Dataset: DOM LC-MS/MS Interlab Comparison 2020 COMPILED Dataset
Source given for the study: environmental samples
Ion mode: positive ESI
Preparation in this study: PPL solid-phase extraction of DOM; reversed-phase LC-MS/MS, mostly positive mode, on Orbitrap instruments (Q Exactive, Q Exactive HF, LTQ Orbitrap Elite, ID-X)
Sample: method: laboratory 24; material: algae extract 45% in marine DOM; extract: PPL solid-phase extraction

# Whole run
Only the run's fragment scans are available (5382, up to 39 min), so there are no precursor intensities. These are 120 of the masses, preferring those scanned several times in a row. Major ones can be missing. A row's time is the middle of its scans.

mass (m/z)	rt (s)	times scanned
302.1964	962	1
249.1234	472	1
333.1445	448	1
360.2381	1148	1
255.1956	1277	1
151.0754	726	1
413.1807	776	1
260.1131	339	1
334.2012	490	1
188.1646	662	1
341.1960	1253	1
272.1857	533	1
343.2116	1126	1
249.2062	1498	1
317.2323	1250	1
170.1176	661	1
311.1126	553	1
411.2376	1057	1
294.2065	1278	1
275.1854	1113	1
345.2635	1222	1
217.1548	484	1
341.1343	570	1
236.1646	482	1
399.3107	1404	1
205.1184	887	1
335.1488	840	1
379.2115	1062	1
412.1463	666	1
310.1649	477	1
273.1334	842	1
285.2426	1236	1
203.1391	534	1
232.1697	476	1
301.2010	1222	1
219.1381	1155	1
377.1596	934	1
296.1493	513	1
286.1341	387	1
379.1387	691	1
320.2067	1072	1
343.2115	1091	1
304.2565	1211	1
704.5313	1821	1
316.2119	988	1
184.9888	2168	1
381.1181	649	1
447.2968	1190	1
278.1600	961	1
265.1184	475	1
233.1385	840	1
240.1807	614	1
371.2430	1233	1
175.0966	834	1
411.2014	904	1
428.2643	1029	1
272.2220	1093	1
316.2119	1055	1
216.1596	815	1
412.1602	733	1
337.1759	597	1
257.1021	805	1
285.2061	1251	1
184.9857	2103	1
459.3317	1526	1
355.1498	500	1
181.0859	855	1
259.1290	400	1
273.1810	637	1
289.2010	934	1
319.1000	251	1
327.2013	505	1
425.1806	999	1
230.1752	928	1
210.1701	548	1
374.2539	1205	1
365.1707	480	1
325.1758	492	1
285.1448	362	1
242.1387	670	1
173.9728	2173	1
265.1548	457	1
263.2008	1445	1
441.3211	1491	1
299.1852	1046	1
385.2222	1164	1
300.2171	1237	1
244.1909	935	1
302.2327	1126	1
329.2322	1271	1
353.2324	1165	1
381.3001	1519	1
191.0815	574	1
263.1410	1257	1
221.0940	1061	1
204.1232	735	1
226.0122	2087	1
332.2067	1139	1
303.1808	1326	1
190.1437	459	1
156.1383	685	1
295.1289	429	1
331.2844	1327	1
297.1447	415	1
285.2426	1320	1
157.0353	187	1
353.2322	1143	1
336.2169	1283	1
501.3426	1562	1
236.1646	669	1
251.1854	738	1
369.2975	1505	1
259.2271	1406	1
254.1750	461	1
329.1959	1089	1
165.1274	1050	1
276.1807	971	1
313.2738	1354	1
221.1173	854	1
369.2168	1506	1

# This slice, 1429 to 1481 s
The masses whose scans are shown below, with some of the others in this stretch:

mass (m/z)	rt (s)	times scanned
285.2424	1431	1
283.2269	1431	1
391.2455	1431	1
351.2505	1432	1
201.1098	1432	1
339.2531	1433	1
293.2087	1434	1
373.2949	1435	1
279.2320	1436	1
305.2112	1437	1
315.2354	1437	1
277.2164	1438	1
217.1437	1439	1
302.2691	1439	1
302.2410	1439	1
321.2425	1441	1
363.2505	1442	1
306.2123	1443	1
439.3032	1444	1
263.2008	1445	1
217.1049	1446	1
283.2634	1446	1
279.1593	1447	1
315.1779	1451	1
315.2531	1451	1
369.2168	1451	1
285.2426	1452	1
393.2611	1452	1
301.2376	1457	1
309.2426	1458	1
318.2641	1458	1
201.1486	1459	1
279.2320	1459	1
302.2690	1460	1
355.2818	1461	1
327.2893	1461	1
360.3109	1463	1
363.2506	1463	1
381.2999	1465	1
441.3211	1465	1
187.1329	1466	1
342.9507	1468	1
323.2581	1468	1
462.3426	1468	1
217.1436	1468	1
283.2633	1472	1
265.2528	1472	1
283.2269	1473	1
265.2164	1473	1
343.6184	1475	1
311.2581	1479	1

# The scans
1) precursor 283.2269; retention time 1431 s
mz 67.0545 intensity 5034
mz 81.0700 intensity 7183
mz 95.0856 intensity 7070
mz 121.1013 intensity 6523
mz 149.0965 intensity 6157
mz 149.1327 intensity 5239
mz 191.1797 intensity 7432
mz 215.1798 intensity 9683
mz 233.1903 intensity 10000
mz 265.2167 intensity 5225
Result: The ion is C17H31O3+. Estimated probability 0.99.
Annotated peaks: 265.2167: C17H29O2+ (H2O lost) | 233.1903: C16H25O+ | 215.1798: C16H23+ | 191.1797: C14H23+ (C3H8O3 lost) | 149.1327: C11H17+ | 149.0965: C10H13O+ | 121.1013: C9H13+ | 95.0856: C7H11+ | 81.0700: C6H9+ | 67.0545: C5H7+

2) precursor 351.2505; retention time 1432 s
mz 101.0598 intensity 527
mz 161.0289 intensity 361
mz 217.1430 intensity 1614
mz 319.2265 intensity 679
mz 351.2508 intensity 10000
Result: Ion formula probably C19H36NaO4+. Another ion of the same compound would help confirm this. Estimated probability 0.78.
Annotated peaks: 351.2508: precursor | 217.1430: C11H21O4+ | 101.0598: C5H9O2+

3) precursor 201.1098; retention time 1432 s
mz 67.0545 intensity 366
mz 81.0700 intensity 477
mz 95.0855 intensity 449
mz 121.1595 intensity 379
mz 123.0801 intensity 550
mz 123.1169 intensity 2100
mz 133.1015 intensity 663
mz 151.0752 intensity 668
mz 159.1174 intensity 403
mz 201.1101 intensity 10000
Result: By mass alone: 123.0801 C8H11O+.

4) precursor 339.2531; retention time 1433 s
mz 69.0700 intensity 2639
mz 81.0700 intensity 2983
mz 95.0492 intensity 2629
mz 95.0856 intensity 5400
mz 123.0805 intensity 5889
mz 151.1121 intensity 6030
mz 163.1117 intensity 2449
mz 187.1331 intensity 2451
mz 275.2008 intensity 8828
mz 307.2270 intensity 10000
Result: Likely formula C20H34O4 ([M+H]+, ion C20H35O4+). Estimated probability 0.94.
Annotated peaks: 307.2270: C19H31O3+ (CH4O lost) | 275.2008: C18H27O2+ | 187.1331: C10H19O3+ | 163.1117: C11H15O+ | 151.1121: C10H15O+ | 123.0805: C8H11O+ | 95.0856: C7H11+ | 95.0492: C6H7O+ | 81.0700: C6H9+ | 69.0700: C5H9+

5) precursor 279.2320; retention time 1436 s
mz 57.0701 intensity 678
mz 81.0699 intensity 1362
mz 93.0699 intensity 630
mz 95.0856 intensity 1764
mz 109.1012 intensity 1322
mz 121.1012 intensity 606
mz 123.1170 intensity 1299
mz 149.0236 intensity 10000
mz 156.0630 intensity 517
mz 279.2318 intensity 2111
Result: The ion is C18H31O2+.

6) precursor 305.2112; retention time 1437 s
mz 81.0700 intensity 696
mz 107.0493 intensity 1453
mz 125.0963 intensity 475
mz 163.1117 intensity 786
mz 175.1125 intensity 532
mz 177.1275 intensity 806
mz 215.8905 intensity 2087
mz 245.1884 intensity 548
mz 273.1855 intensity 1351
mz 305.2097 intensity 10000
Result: Ion formula probably C19H29O3+. Estimated probability 0.69.
Annotated peaks: 305.2097: precursor | 273.1855: C18H25O2+ (CH4O lost) | 177.1275: C12H17O+ | 175.1125: C12H15O+ | 163.1117: C11H15O+ | 125.0963: C8H13O+ | 107.0493: C7H7O+ | 81.0700: C6H9+
Possible structures (probability): CCC=CC=C1C(=O)C=CC1CCCCCCCC(=O)OC as [M+H]+ 11% | CC=CC(O)CC1C(=O)C=CC1CCCCCCCC(=O)OC as [M+H-H2O]+ 6% | none of these 83%

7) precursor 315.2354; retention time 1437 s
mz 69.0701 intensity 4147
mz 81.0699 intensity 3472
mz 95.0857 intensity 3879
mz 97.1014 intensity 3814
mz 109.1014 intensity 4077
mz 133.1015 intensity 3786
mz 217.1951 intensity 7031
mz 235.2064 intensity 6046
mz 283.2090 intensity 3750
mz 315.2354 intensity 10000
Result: Neutral losses: CH4O to 283.2090. Ranked ion formulas (unconfirmed): C18H35O2S+, score 0.88. If C18H35O2S+: assigned product ions: 283.2090 C17H31OS+, 235.2064 C16H27O+, 217.1951 C16H25+, 133.1015 C10H13+, 109.1014 C8H13+, 97.1014 C7H13+, 95.0857 C7H11+, 81.0699 C6H9+, 69.0701 C5H9+.

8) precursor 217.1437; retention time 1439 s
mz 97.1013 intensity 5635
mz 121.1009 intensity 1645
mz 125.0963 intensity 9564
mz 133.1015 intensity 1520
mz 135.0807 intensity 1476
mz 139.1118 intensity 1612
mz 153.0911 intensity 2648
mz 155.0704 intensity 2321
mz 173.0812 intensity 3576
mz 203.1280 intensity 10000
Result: Likely formula C11H20O4 ([M+H]+, ion C11H21O4+). Estimated probability 0.92.
Annotated peaks: 203.1280: C10H19O4+ (CH2 lost) | 173.0812: C8H13O4+ (C3H8 lost) | 155.0704: C8H11O3+ | 153.0911: C9H13O2+ | 139.1118: C9H15O+ (C2H6O3 lost) | 135.0807: C9H11O+ | 133.1015: C10H13+ | 125.0963: C8H13O+ (C3H8O3 lost) | 121.1009: C9H13+ | 97.1013: C7H13+

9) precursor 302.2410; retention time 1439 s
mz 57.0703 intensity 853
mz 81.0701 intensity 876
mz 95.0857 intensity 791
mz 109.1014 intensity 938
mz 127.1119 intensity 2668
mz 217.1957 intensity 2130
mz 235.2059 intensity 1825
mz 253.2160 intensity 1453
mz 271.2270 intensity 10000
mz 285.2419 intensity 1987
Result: By mass alone: 95.0857 C7H11+, 81.0701 C6H9+, 57.0703 C4H9+.

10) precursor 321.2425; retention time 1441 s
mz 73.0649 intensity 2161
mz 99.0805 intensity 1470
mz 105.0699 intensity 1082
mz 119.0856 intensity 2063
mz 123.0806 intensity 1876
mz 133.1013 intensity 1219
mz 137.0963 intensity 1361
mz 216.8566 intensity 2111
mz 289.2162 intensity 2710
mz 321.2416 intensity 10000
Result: Likely formula C20H32O3 ([M+H]+, ion C20H33O3+). Estimated probability 0.83.
Annotated peaks: 321.2416: precursor | 289.2162: C19H29O2+ (CH4O lost) | 137.0963: C9H13O+ | 133.1013: C10H13+ | 123.0806: C8H11O+ | 119.0856: C9H11+ | 105.0699: C8H9+ | 99.0805: C6H11O+ | 73.0649: C4H9O+

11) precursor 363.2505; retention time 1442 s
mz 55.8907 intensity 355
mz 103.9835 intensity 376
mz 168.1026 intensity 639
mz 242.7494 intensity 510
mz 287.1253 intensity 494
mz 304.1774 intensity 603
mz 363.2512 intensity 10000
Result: Ion formula probably C20H36NaO4+. This scan alone may not settle the call.

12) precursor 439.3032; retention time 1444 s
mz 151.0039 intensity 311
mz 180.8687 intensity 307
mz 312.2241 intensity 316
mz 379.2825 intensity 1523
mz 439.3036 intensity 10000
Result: Ion formula probably C23H44NaO6+. Estimated probability 0.54.
Annotated peaks: 439.3036: precursor | 379.2825: C21H40NaO4+ (C2H4O2 lost)

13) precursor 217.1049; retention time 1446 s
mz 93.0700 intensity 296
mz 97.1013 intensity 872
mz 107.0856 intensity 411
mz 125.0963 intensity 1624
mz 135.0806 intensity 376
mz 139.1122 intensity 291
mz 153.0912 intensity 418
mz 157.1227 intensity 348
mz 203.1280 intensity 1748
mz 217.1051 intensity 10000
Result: By mass alone: 107.0856 C8H11+, 93.0700 C7H9+.

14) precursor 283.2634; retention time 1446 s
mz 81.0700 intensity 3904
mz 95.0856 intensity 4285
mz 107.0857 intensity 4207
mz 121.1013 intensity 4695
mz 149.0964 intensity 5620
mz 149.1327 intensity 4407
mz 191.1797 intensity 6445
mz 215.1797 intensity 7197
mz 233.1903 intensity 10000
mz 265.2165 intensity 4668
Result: Likely formula C18H34O2 ([M+H]+, ion C18H35O2+).

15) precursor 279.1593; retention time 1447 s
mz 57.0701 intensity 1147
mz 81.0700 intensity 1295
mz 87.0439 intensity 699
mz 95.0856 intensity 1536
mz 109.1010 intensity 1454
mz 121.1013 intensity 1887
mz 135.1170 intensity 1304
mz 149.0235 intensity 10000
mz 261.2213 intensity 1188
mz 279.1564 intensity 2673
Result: Likely formula C16H22O4 ([M+H]+, ion C16H23O4+). Estimated probability 0.90. Class: Benzene and substituted derivatives.
Annotated peaks: 279.1564: precursor | 149.0235: C8H5O3+ | 135.1170: C10H15+ | 121.1013: C9H13+ | 109.1010: C8H13+ | 95.0856: C7H11+ | 87.0439: C4H7O2+ | 81.0700: C6H9+ | 57.0701: C4H9+

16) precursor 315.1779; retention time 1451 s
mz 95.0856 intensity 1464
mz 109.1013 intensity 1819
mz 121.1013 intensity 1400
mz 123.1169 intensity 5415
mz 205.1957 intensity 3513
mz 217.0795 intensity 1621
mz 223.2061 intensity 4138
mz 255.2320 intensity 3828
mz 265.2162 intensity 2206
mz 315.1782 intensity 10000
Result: By mass alone: 123.1169 C9H15+, 121.1013 C9H13+, 109.1013 C8H13+, 95.0856 C7H11+.

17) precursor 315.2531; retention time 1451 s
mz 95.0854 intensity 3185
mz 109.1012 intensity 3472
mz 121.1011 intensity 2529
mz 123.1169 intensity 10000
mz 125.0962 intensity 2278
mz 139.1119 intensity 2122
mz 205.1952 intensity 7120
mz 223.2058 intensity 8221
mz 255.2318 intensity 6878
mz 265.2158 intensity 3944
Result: Likely formula C18H34O4 ([M+H]+, ion C18H35O4+). Estimated probability 0.98.
Annotated peaks: 265.2158: C17H29O2+ | 255.2318: C16H31O2+ (C2H4O2 lost) | 223.2058: C15H27O+ (C3H8O3 lost) | 205.1952: C15H25+ | 139.1119: C9H15O+ | 125.0962: C8H13O+ | 123.1169: C9H15+ | 121.1011: C9H13+ | 109.1012: C8H13+ | 95.0854: C7H11+

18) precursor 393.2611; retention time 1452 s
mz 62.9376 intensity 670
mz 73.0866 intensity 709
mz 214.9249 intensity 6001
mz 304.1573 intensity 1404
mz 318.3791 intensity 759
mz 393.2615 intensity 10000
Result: Ion formula probably C21H38NaO5+. Another ion of the same compound would help confirm this.

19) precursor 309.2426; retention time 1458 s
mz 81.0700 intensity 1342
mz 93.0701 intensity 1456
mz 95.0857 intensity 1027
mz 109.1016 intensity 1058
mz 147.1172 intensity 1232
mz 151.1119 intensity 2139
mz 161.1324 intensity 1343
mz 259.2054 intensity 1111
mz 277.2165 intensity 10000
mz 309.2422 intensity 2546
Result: Probably FA 18:3;O methyl ester, C19H32O3, as [M+H]+. Estimated probability 0.75.
Annotated peaks: 309.2422: precursor | 277.2165: C18H29O2+ (CH4O lost) | 259.2054: C18H27O+ | 161.1324: C12H17+ | 151.1119: C10H15O+ | 147.1172: C11H15+ | 109.1016: C8H13+ | 95.0857: C7H11+ | 93.0701: C7H9+ | 81.0700: C6H9+

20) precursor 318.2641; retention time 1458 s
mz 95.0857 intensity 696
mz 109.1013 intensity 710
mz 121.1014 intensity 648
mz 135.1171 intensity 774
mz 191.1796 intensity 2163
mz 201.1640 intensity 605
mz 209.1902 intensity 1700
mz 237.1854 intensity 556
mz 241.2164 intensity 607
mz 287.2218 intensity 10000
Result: The ion is C17H36NO4+. Estimated probability 1.00.
Annotated peaks: 287.2218: C16H31O4+ (CH5N lost) | 241.2164: C15H29O2+ (C2H7NO2 lost) | 237.1854: C15H25O2+ | 209.1902: C14H25O+ | 201.1640: C15H21+ | 191.1796: C14H23+ | 135.1171: C10H15+ | 121.1014: C9H13+ | 109.1013: C8H13+ | 95.0857: C7H11+

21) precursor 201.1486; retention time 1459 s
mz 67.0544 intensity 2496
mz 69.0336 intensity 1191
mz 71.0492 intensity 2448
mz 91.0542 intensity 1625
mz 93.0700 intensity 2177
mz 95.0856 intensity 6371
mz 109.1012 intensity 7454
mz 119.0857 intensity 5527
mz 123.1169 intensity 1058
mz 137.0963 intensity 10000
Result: The ion is C11H21O3+. Estimated probability 1.00.
Annotated peaks: 137.0963: C9H13O+ | 123.1169: C9H15+ (C2H6O3 lost) | 119.0857: C9H11+ | 109.1012: C8H13+ (C3H8O3 lost) | 95.0856: C7H11+ | 93.0700: C7H9+ | 91.0542: C7H7+ | 71.0492: C4H7O+ | 69.0336: C4H5O+ | 67.0544: C5H7+

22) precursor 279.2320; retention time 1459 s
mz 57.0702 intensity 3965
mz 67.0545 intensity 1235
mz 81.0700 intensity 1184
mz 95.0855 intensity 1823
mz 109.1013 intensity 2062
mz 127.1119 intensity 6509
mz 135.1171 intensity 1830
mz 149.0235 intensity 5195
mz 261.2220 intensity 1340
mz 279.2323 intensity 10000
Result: The ion is C18H31O2+. Estimated probability 0.99.
Annotated peaks: 279.2323: precursor | 261.2220: C18H29O+ (H2O lost) | 135.1171: C10H15+ | 127.1119: C8H15O+ | 109.1013: C8H13+ | 95.0855: C7H11+ | 81.0700: C6H9+ | 67.0545: C5H7+ | 57.0702: C4H9+

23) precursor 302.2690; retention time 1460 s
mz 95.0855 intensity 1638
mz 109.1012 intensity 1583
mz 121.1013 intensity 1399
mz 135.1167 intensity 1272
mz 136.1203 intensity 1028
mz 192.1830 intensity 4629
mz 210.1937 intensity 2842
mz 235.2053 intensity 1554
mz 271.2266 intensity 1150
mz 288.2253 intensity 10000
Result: Ion formula probably C17H36NO3+. Another ion of the same compound would help confirm this. Some main peaks are unassigned, so the spectrum may be mixed.

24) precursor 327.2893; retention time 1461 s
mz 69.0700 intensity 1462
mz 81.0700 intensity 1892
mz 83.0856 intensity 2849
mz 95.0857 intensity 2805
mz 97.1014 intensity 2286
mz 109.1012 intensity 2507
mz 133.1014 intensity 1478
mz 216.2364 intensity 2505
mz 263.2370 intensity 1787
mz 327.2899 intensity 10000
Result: Likely formula C20H38O3 ([M+H]+, ion C20H39O3+). Estimated probability 0.77.
Annotated peaks: 327.2899: precursor | 263.2370: C18H31O+ | 133.1014: C10H13+ | 109.1012: C8H13+ | 97.1014: C7H13+ | 95.0857: C7H11+ | 83.0856: C6H11+ | 81.0700: C6H9+ | 69.0700: C5H9+

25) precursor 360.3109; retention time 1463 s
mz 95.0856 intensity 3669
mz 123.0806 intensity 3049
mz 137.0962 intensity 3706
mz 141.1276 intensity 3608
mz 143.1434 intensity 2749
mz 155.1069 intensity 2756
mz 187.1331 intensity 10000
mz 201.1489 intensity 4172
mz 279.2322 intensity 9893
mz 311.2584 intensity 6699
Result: Likely formula C20H38O4 ([M+NH4]+, ion C20H42NO4+). Estimated probability 0.87.
Annotated peaks: 311.2584: C19H35O3+ | 279.2322: C18H31O2+ | 201.1489: C11H21O3+ | 187.1331: C10H19O3+ | 155.1069: C9H15O2+ | 143.1434: C9H19O+ | 141.1276: C9H17O+ | 137.0962: C9H13O+ | 123.0806: C8H11O+ | 95.0856: C7H11+

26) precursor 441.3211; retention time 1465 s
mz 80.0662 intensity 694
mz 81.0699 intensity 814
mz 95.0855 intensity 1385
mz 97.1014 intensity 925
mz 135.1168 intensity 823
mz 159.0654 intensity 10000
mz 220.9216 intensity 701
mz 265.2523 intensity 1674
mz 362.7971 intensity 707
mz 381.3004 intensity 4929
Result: Ion formula probably C25H45O6+.
Annotated peaks: 381.3004: C23H41O4+ (C2H4O2 lost) | 265.2523: C18H33O+ | 159.0654: C7H11O4+ | 135.1168: C10H15+ | 97.1014: C7H13+ | 95.0855: C7H11+ | 81.0699: C6H9+

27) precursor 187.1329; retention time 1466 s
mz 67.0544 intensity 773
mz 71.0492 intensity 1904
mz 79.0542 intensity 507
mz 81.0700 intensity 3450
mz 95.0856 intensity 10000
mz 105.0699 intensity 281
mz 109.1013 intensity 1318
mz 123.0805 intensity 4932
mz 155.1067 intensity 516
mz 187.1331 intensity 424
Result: The ion is C10H19O3+. Estimated probability 1.00.
Annotated peaks: 187.1331: precursor | 155.1067: C9H15O2+ (CH4O lost) | 123.0805: C8H11O+ | 109.1013: C8H13+ (C2H6O3 lost) | 95.0856: C7H11+ (C3H8O3 lost) | 81.0700: C6H9+ | 79.0542: C6H7+ | 71.0492: C4H7O+ | 67.0544: C5H7+

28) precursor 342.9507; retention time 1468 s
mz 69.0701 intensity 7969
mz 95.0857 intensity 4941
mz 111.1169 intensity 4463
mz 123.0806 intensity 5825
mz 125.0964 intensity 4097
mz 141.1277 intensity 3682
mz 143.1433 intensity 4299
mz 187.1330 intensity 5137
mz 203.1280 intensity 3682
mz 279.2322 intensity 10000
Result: By mass alone: 141.1277 C9H17O+, 125.0964 C8H13O+, 123.0806 C8H11O+, 111.1169 C8H15+, 95.0857 C7H11+, 69.0701 C5H9+.

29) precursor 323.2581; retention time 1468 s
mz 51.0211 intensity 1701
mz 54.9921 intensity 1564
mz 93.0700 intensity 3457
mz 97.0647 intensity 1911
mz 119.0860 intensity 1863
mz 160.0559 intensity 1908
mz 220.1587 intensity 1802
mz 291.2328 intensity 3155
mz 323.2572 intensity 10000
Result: Ion formula probably C20H35O3+. Estimated probability 0.78.
Annotated peaks: 323.2572: precursor | 291.2328: C19H31O2+ (CH4O lost) | 119.0860: C9H11+ | 97.0647: C6H9O+ | 93.0700: C7H9+

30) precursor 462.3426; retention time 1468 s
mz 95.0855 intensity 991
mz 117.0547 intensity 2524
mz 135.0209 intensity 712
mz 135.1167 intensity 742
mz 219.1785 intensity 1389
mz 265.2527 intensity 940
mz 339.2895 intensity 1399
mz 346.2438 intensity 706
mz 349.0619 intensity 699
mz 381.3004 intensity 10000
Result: Likely formula C24H44O7 ([M+NH4]+, ion C24H48NO7+). Estimated probability 0.81.
Annotated peaks: 381.3004: C23H41O4+ | 339.2895: C21H39O3+ | 265.2527: C18H33O+ | 135.1167: C10H15+ | 117.0547: C5H9O3+ | 95.0855: C7H11+

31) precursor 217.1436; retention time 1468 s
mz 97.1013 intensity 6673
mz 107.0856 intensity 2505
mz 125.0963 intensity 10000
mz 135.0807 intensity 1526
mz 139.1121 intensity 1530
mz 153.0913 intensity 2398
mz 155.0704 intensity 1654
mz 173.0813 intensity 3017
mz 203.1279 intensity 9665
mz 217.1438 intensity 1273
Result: Tentatively Dimethyl azelate, COC(=O)CCCCCCCC(=O)OC or a related isomer (C11H20O4, [M+H]+). Estimated probability 0.52. Class: Fatty Acyls.
Annotated peaks: 217.1438: precursor | 203.1279: C10H19O4+ (CH2 lost) | 173.0813: C8H13O4+ (C3H8 lost) | 155.0704: C8H11O3+ | 153.0913: C9H13O2+ | 139.1121: C9H15O+ (C2H6O3 lost) | 135.0807: C9H11O+ | 125.0963: C8H13O+ (C3H8O3 lost) | 107.0856: C8H11+ | 97.1013: C7H13+
Possible structures for C11H20O4 [M+H]+ (probability): Dimethyl azelate, COC(=O)CCCCCCCC(=O)OC 39% | 10-Methoxy-10-oxodecanoic acid, COC(=O)CCCCCCCCC(=O)O 4% | none of these 57%

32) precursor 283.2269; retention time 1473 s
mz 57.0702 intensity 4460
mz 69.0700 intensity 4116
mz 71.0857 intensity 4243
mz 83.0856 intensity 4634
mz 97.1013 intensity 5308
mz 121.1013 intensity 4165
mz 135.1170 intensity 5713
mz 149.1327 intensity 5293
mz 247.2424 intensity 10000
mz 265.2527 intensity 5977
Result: Ion formula probably C17H31O3+. Estimated probability 0.84.
Annotated peaks: 149.1327: C11H17+ | 135.1170: C10H15+ | 121.1013: C9H13+ | 97.1013: C7H13+ | 83.0856: C6H11+ | 71.0857: C5H11+ | 69.0700: C5H9+ | 57.0702: C4H9+

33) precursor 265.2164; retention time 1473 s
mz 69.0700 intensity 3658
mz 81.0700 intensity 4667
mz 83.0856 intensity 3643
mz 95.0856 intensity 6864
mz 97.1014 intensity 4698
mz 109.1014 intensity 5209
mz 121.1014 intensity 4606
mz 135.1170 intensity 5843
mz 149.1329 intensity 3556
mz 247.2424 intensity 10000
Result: The ion is C17H29O2+. Estimated probability 1.00.
Annotated peaks: 149.1329: C11H17+ | 135.1170: C10H15+ | 121.1014: C9H13+ | 109.1014: C8H13+ | 97.1014: C7H13+ | 95.0856: C7H11+ | 83.0856: C6H11+ | 81.0700: C6H9+ | 69.0700: C5H9+

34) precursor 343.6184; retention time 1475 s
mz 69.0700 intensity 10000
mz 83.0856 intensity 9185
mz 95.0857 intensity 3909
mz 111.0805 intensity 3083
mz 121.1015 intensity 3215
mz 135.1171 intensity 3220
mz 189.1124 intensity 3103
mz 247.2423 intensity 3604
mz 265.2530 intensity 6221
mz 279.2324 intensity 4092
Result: By mass alone: 135.1171 C10H15+, 121.1015 C9H13+, 111.0805 C7H11O+, 95.0857 C7H11+, 83.0856 C6H11+, 69.0700 C5H9+.

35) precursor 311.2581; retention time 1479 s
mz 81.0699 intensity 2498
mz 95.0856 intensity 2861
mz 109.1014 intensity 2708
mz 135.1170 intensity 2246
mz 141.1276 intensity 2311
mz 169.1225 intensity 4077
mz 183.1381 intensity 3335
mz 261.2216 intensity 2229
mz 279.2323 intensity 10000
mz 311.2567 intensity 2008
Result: Probably FA 18:2;O methyl ester, C19H34O3, as [M+H]+. Estimated probability 0.73.
Annotated peaks: 311.2567: precursor | 279.2323: C18H31O2+ (CH4O lost) | 261.2216: C18H29O+ | 183.1381: C11H19O2+ | 169.1225: C10H17O2+ | 141.1276: C9H17O+ | 135.1170: C10H15+ | 109.1014: C8H13+ | 95.0856: C7H11+ | 81.0699: C6H9+

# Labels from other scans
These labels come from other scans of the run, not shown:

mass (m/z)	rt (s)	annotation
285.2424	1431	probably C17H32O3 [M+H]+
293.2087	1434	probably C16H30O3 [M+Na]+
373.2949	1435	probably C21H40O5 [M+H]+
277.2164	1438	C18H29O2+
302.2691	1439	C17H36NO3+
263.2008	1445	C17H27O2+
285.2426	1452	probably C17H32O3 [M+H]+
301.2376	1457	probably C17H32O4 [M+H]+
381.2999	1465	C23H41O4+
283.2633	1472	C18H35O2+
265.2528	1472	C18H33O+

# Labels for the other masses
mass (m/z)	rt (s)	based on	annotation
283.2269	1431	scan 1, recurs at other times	C17H31O3+ (perhaps background, or a peak's tail)
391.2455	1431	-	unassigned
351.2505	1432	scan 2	tentatively C19H36NaO4+
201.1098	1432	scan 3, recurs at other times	unassigned (perhaps background, or a peak's tail)
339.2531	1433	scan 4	probably C20H34O4 [M+H]+
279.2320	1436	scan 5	probably C18H31O2+
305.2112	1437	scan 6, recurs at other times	tentatively C19H29O3+ (perhaps background, or a peak's tail)
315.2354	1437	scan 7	unassigned
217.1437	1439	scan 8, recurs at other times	probably C11H20O4 [M+H]+ (perhaps background, or a peak's tail)
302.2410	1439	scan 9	unassigned
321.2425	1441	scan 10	probably C20H32O3 [M+H]+
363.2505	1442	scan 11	tentatively C20H36NaO4+
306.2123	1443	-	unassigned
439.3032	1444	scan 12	tentatively C23H44NaO6+
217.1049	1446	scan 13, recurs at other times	unassigned (perhaps background, or a peak's tail)
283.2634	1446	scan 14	probably C18H34O2 [M+H]+
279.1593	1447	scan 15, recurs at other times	probably C16H22O4 [M+H]+ (perhaps background, or a peak's tail)
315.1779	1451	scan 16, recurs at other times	unassigned (perhaps background, or a peak's tail)
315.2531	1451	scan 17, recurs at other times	probably C18H34O4 [M+H]+ (perhaps background, or a peak's tail)
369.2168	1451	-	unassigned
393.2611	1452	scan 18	tentatively C21H38NaO5+
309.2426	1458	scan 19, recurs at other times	likely FA 18:3;O methyl ester, C19H32O3 [M+H]+ (perhaps background, or a peak's tail)
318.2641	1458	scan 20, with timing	probably [M+NH4]+ of the molecule that gives 301.2376 (C17H32O4)
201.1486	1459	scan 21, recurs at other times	C11H21O3+ (perhaps background, or a peak's tail)
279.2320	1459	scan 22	C18H31O2+
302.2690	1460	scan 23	tentatively C17H36NO3+ (the spectrum may be mixed)
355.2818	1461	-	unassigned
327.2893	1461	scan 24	probably C20H38O3 [M+H]+
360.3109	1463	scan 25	probably C20H38O4 [M+NH4]+
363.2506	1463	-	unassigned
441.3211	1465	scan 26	tentatively C25H45O6+
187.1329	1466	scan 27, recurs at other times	C10H19O3+ (perhaps background, or a peak's tail)
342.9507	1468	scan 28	unassigned
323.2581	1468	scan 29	tentatively C20H35O3+
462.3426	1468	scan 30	probably C24H44O7 [M+NH4]+
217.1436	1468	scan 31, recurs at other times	tentatively Dimethyl azelate or an isomer, C11H20O4 [M+H]+ (perhaps background, or a peak's tail)
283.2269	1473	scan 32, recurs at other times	tentatively C17H31O3+ (perhaps background, or a peak's tail)
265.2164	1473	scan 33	C17H29O2+
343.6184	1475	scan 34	unassigned
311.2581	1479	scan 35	likely FA 18:2;O methyl ester, C19H34O3 [M+H]+

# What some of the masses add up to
- At 1457 s, 2 masses probably come from one molecule, C17H32O4: 301.2376 [M+H]+ and 318.2641 [M+NH4]+.